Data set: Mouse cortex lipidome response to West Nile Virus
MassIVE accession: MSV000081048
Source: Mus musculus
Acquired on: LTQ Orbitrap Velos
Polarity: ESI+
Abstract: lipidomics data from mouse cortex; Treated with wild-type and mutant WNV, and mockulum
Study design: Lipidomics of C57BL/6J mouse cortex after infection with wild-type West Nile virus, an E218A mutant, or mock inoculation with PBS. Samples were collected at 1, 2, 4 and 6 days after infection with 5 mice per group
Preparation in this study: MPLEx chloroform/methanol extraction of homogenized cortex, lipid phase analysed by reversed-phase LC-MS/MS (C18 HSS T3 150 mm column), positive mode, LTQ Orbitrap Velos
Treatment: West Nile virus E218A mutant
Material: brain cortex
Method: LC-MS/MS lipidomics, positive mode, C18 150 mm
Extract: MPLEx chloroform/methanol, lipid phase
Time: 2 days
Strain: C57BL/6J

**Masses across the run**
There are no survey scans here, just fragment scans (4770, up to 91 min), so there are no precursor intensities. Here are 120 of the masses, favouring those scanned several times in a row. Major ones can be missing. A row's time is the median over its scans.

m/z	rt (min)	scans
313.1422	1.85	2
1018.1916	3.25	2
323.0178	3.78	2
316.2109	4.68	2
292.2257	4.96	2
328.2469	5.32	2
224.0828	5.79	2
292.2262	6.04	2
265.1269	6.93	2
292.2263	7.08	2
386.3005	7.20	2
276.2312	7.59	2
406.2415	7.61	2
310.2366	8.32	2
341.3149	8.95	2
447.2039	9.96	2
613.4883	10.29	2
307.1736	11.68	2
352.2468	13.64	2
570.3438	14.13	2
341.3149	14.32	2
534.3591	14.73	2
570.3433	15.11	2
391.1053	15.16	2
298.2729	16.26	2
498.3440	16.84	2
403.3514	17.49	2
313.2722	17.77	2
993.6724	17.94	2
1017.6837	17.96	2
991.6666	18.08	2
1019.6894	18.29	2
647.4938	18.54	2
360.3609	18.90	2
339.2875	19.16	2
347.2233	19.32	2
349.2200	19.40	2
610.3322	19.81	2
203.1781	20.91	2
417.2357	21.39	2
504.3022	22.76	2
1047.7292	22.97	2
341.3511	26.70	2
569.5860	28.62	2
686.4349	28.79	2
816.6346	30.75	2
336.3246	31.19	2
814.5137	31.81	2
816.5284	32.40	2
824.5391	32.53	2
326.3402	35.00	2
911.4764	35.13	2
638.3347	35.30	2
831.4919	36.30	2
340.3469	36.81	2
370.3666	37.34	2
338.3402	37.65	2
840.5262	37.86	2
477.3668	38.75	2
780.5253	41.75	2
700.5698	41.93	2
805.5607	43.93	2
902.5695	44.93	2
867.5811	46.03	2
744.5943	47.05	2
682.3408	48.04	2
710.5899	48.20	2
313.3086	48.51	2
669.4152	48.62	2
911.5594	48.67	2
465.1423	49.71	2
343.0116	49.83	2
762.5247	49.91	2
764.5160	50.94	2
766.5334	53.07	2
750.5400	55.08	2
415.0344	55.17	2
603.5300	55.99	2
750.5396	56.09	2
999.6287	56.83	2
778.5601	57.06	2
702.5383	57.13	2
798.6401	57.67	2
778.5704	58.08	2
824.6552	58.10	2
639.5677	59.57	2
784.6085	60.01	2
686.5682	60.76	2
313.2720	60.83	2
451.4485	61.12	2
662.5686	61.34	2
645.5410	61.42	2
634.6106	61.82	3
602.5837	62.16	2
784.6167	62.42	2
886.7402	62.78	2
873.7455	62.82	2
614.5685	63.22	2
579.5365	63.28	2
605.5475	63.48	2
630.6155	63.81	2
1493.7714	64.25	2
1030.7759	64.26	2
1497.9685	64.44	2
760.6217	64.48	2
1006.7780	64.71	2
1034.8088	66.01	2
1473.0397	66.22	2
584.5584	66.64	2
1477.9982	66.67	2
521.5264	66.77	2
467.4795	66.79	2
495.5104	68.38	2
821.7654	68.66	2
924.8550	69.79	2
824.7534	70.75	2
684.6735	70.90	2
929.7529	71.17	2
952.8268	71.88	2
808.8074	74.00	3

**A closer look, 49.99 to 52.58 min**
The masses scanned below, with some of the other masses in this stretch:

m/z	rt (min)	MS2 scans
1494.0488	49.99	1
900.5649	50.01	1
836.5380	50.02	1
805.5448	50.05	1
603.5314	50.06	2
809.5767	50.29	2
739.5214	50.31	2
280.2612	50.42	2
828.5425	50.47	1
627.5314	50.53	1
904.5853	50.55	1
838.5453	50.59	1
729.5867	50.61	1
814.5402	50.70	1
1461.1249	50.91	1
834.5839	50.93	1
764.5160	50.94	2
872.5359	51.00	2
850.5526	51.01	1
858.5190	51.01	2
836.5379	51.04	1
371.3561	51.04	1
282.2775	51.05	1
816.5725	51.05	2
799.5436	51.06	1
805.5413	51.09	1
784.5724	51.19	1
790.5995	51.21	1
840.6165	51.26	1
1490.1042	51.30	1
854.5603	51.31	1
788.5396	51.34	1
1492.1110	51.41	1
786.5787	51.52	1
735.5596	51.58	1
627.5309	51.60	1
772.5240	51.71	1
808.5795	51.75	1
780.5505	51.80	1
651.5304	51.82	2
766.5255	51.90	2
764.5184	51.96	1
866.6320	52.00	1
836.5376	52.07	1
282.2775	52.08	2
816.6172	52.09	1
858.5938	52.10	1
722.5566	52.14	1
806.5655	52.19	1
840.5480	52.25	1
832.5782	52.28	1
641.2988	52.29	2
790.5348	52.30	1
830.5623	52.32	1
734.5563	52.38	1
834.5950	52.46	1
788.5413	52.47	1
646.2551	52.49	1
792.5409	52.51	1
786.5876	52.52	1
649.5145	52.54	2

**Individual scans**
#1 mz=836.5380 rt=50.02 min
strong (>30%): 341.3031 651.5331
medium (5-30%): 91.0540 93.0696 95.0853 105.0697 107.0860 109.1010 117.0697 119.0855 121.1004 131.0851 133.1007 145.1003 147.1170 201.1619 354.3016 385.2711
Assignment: PS 40:6, C46H78NO10P, [M+H]+; phosphatidylserine by its class-specific fragments.
Peaks: 91.0540 C7H7+; 93.0696 C7H9+; 95.0853 C7H11+; 105.0697 C8H9+; 107.0860 C8H11+; 109.1010 C8H13+; 117.0697 C9H9+; 119.0855 C9H11+; 121.1004 C9H13+; 131.0851 C10H11+; 133.1007 C10H13+; 145.1003 C11H13+; 147.1170 C11H15+; 341.3031 C21H41O3+

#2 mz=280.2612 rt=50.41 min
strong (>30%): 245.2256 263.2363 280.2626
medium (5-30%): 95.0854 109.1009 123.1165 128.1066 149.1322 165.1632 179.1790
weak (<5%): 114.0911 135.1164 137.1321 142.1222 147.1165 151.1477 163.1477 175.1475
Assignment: The ion is C18H34NO+.
Peaks: 95.0854 C7H11+ loss of C11H23NO; 109.1009 C8H13+ loss of C10H21NO; 114.0911 C6H12NO+ loss of C12H22; 123.1165 C9H15+ loss of C9H19NO; 128.1066 C7H14NO+ loss of C11H20; 135.1164 C10H15+ loss of C8H19NO; 137.1321 C10H17+ loss of C8H17NO; 142.1222 C8H16NO+ loss of C10H18; 147.1165 C11H15+; 149.1322 C11H17+ loss of C7H17NO; 151.1477 C11H19+ loss of C7H15NO; 163.1477 C12H19+ loss of C6H15NO; 165.1632 C12H21+ loss of C6H13NO; 179.1790 C13H23+ loss of C5H11NO; 245.2256 C18H29+ loss of H2O + NH3; 263.2363 C18H31O+ loss of NH3; 280.2626 C18H34NO+ precursor

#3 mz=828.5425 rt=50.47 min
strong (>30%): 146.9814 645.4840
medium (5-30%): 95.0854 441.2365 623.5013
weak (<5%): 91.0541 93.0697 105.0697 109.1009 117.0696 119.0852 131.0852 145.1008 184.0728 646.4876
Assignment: [M+Na]+ of PC 38:6, C46H80NO8P.
Peaks: 91.0541 C7H7+; 95.0854 C7H11+; 146.9814 C2H5NaO4P+; 441.2365 C21H39NaO6P+

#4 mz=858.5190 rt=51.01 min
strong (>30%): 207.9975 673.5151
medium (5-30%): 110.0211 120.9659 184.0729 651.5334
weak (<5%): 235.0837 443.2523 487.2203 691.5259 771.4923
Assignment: Likely formula C46H78NO10P ([M+Na]+, ion C46H78NNaO10P+).
Peaks: 110.0211 C3H5NNaO2+; 207.9975 C3H8NNaO6P+

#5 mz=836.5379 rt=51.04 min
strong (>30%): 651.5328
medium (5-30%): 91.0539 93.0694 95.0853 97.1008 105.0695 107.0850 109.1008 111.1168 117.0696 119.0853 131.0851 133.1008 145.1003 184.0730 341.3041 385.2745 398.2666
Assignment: Fragments are those of a phosphatidylserine. Mass fits PS 40:6, C46H78NO10P, as [M+H]+.
Peaks: 91.0539 C7H7+; 93.0694 C7H9+; 95.0853 C7H11+; 97.1008 C7H13+; 105.0695 C8H9+; 107.0850 C8H11+; 109.1008 C8H13+; 111.1168 C8H15+; 117.0696 C9H9+; 119.0853 C9H11+; 131.0851 C10H11+; 133.1008 C10H13+; 145.1003 C11H13+; 341.3041 C21H41O3+; 385.2745 C25H37O3+

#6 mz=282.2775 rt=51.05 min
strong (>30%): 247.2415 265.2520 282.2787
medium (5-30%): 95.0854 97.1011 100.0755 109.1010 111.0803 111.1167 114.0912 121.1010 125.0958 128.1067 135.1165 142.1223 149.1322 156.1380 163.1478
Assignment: Tentatively the lipid FA 18:1 amide (C18H35NO, [M+H]+).
Peaks: 95.0854 C7H11+ loss of C11H25NO; 97.1011 C7H13+ loss of C11H23NO; 100.0755 C5H10NO+ loss of C13H26; 109.1010 C8H13+ loss of C10H23NO; 111.0803 C7H11O+ loss of C11H25N; 111.1167 C8H15+ loss of C10H21NO; 114.0912 C6H12NO+ loss of C12H24; 121.1010 C9H13+; 125.0958 C8H13O+ loss of C10H23N; 128.1067 C7H14NO+ loss of C11H22; 135.1165 C10H15+; 142.1223 C8H16NO+ loss of C10H20; 149.1322 C11H17+; 156.1380 C9H18NO+ loss of C9H18; 247.2415 C18H31+ loss of H2O + NH3; 265.2520 C18H33O+ loss of NH3; 282.2787 C18H36NO+ precursor

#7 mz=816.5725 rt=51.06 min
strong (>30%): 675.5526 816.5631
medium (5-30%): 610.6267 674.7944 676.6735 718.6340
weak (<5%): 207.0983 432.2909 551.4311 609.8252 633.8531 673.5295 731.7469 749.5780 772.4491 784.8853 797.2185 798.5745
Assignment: Ion formula probably C44H83NO10P+. This scan alone may not settle the call.
Peaks: 675.5526 C42H75O6+ loss of C2H8NO4P

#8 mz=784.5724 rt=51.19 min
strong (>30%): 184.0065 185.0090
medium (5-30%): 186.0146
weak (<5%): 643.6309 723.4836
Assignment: Ion formula probably C44H81NO8P+. The selected precursor is its M+2 isotope peak.

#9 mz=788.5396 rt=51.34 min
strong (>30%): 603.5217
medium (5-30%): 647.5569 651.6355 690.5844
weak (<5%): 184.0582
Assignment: Ion formula probably C42H79NO10P+. Class: Glycerophospholipids.
Peaks: 603.5217 C38H69NO4+•; 647.5569 C41H75O5+ loss of CH4NO5P

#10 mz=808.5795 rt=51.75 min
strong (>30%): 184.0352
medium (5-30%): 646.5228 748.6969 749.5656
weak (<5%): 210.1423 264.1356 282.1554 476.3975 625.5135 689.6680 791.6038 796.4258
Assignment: Ion formula probably C46H83NO8P+. This scan alone may not settle the call.
Peaks: 184.0352 C8H8O5+•; 264.1356 C11H23NO4P+

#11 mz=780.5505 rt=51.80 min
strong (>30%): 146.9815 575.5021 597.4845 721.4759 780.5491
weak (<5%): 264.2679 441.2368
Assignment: Likely formula C42H80NO8P ([M+Na]+, ion C42H80NNaO8P+).
Peaks: 146.9815 C2H5NaO4P+; 264.2679 C18H34N+; 721.4759 C39H71NaO8P+ loss of C3H9N; 780.5491 C42H80NNaO8P+ precursor

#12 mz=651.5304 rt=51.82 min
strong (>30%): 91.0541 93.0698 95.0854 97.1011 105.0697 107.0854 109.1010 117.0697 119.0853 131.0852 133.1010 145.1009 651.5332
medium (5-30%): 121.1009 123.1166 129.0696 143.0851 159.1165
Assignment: Likely formula C43H72O5 ([M+H-H2O]+, ion C43H71O4+).
Peaks: 91.0541 C7H7+; 93.0698 C7H9+; 95.0854 C7H11+; 97.1011 C7H13+; 105.0697 C8H9+; 107.0854 C8H11+; 109.1010 C8H13+; 117.0697 C9H9+; 119.0853 C9H11+; 121.1009 C9H13+; 123.1166 C9H15+; 129.0696 C10H9+; 131.0852 C10H11+; 133.1010 C10H13+; 143.0851 C11H11+; 145.1009 C11H13+; 159.1165 C12H15+; 651.5332 C43H71O4+ precursor

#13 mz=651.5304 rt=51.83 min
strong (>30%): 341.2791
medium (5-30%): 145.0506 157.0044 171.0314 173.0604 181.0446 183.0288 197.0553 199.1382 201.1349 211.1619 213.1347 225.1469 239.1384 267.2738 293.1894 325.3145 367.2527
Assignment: The ion is C43H71O4+. This scan alone may not settle the call. Some main peaks are unassigned, so the spectrum may be mixed.

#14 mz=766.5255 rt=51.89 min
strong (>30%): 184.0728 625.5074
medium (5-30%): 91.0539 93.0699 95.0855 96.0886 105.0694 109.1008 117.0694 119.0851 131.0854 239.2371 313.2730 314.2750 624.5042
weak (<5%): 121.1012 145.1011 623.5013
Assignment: Ion formula probably C43H75NO8P+. The selected precursor is its M+2 isotope peak.

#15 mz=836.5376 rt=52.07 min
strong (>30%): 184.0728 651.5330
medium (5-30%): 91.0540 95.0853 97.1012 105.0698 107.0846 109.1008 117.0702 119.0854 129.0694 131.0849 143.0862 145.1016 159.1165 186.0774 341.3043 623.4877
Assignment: [M+H]+ of PS 40:6, C46H78NO10P (rule-based lipid annotation).
Peaks: 91.0540 C7H7+; 95.0853 C7H11+; 97.1012 C7H13+; 105.0698 C8H9+; 107.0846 C8H11+; 109.1008 C8H13+; 117.0702 C9H9+; 119.0854 C9H11+; 129.0694 C10H9+; 131.0849 C10H11+; 143.0862 C11H11+; 145.1016 C11H13+; 159.1165 C12H15+; 341.3043 C21H41O3+; 623.4877 C37H67O7+

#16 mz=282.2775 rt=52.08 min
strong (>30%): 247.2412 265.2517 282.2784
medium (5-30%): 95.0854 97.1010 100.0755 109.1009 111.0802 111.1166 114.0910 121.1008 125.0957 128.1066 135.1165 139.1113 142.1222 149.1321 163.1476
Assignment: Tentatively the lipid FA 18:1 amide (C18H35NO, [M+H]+).
Peaks: 95.0854 C7H11+ loss of C11H25NO; 97.1010 C7H13+ loss of C11H23NO; 100.0755 C5H10NO+ loss of C13H26; 109.1009 C8H13+ loss of C10H23NO; 111.0802 C7H11O+ loss of C11H25N; 111.1166 C8H15+ loss of C10H21NO; 114.0910 C6H12NO+ loss of C12H24; 121.1008 C9H13+; 125.0957 C8H13O+ loss of C10H23N; 128.1066 C7H14NO+ loss of C11H22; 135.1165 C10H15+; 139.1113 C9H15O+ loss of C9H21N; 142.1222 C8H16NO+ loss of C10H20; 149.1321 C11H17+; 247.2412 C18H31+ loss of H2O + NH3; 265.2517 C18H33O+ loss of NH3; 282.2784 C18H36NO+ precursor

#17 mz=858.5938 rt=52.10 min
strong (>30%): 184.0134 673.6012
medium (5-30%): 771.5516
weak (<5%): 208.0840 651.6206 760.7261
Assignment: Ion formula probably C50H85NO8P+. This scan alone may not settle the call.

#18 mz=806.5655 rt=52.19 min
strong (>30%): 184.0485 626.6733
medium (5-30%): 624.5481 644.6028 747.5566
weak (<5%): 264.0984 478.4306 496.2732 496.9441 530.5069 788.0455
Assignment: Ion formula probably C46H81NO8P+.
Peaks: 264.0984 C10H19NO5P+

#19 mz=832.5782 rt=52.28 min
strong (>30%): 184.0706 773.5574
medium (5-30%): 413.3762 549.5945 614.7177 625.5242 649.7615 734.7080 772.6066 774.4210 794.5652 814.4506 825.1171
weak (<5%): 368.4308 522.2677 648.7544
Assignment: Ion formula probably C48H83NO8P+. This scan alone may not settle the call. Some main peaks are unassigned, so the spectrum may be mixed.

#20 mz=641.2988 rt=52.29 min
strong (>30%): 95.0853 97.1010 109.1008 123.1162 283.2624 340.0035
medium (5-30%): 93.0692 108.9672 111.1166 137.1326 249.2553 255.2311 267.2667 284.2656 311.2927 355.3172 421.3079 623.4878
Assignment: Low-mass fragments fit 137.1326 C10H17+, 123.1162 C9H15+, 111.1166 C8H15+, 109.1008 C8H13+, 97.1010 C7H13+, 95.0853 C7H11+, 93.0692 C7H9+. No formula scored well. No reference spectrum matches.

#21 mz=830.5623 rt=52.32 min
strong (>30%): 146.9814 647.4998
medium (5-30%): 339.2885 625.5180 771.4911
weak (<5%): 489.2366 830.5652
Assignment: Likely formula C46H82NO8P ([M+Na]+, ion C46H82NNaO8P+).
Peaks: 146.9814 C2H5NaO4P+; 339.2885 C21H39O3+; 489.2366 C25H39NaO6P+; 771.4911 C43H73NaO8P+ loss of C3H9N; 830.5652 C46H82NNaO8P+ precursor

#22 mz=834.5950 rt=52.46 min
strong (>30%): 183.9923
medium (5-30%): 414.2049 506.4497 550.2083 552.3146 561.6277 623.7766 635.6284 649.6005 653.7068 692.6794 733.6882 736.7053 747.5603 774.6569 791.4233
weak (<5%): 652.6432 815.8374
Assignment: Tentatively the lipid PC 40:6 (C48H84NO8P, [M+H]+). This scan alone may not settle the call.
Peaks: 183.9923 C7H5O4P+•

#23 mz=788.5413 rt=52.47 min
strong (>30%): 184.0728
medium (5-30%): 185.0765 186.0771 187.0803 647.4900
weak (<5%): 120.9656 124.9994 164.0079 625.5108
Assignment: Probably PS 36:2, C42H78NO10P, as [M+H]+.
Peaks: 184.0728 C5H15NO4P+

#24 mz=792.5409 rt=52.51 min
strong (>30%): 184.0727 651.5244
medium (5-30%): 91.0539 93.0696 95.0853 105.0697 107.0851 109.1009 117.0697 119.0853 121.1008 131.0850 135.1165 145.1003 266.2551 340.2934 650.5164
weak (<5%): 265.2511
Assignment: Mass differences fit C2H8NO4P to 651.5244. Low-mass fragments fit 145.1003 C11H13+, 135.1165 C10H15+, 131.0850 C10H11+, 121.1008 C9H13+, 119.0853 C9H11+, 117.0697 C9H9+, 109.1009 C8H13+, 107.0851 C8H11+, 105.0697 C8H9+, 95.0853 C7H11+, 93.0696 C7H9+, 91.0539 C7H7+. No formula scored well. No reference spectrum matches.

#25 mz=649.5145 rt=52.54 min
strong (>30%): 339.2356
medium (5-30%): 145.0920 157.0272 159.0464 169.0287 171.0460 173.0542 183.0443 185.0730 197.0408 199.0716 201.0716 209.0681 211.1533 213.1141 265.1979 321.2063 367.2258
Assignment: Ion formula probably C43H69O4+. This scan alone may not settle the call. Some main peaks are unassigned, so the spectrum may be mixed.

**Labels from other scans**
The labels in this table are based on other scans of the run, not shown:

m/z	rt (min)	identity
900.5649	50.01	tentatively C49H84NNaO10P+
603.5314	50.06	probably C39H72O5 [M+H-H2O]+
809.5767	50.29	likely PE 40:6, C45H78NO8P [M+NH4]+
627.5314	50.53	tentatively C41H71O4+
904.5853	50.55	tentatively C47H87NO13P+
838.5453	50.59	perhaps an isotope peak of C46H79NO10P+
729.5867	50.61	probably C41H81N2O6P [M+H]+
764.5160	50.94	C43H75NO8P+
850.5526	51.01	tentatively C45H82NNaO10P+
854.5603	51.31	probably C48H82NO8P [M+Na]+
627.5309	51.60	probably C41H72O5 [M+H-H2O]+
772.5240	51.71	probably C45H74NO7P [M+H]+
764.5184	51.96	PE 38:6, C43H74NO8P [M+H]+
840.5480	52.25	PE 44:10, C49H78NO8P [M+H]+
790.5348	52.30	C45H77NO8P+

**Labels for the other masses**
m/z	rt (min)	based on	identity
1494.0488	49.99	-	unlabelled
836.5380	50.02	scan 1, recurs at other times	PS 40:6, C46H78NO10P [M+H]+ (perhaps background, or a peak's tail)
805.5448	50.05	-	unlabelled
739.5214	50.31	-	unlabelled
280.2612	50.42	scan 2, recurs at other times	C18H34NO+ (perhaps background, or a peak's tail)
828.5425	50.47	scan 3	PC 38:6, C46H80NO8P [M+Na]+
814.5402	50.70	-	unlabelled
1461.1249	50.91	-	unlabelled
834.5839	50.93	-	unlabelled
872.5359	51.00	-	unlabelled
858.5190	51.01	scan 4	probably C46H78NO10P [M+Na]+
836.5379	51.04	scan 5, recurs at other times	PS 40:6, C46H78NO10P [M+H]+ (perhaps background, or a peak's tail)
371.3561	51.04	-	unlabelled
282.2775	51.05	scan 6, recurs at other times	tentatively FA 18:1 amide, C18H35NO [M+H]+, usually a lab contaminant (perhaps background, or a peak's tail)
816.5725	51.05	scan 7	tentatively C44H83NO10P+
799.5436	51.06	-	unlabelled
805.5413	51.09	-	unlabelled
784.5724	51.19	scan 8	perhaps an isotope peak of C44H81NO8P+
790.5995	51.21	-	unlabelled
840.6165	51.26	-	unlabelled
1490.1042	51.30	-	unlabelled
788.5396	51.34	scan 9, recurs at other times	tentatively C42H79NO10P+ (perhaps background, or a peak's tail)
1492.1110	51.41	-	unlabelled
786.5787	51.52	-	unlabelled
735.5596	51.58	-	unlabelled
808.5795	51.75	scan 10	tentatively C46H83NO8P+
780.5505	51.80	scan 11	probably C42H80NO8P [M+Na]+
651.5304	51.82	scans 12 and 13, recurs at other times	probably C43H72O5 [M+H-H2O]+ (perhaps background, or a peak's tail)
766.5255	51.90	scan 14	perhaps an isotope peak of C43H75NO8P+
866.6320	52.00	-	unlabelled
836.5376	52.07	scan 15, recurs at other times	PS 40:6, C46H78NO10P [M+H]+ (perhaps background, or a peak's tail)
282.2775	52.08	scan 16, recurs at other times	tentatively FA 18:1 amide, C18H35NO [M+H]+, usually a lab contaminant (perhaps background, or a peak's tail)
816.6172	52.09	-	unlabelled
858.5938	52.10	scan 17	tentatively C50H85NO8P+
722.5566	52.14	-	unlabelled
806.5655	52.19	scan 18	tentatively C46H81NO8P+
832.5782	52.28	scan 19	tentatively C48H83NO8P+ (the spectrum may be mixed)
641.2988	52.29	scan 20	unlabelled
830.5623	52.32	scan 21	probably C46H82NO8P [M+Na]+
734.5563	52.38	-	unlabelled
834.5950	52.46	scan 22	tentatively PC 40:6, C48H84NO8P [M+H]+
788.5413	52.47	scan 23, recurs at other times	likely PS 36:2, C42H78NO10P [M+H]+ (perhaps background, or a peak's tail)
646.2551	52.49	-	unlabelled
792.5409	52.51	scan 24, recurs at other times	unlabelled (perhaps background, or a peak's tail)
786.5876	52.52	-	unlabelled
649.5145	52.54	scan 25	tentatively C43H69O4+ (the spectrum may be mixed)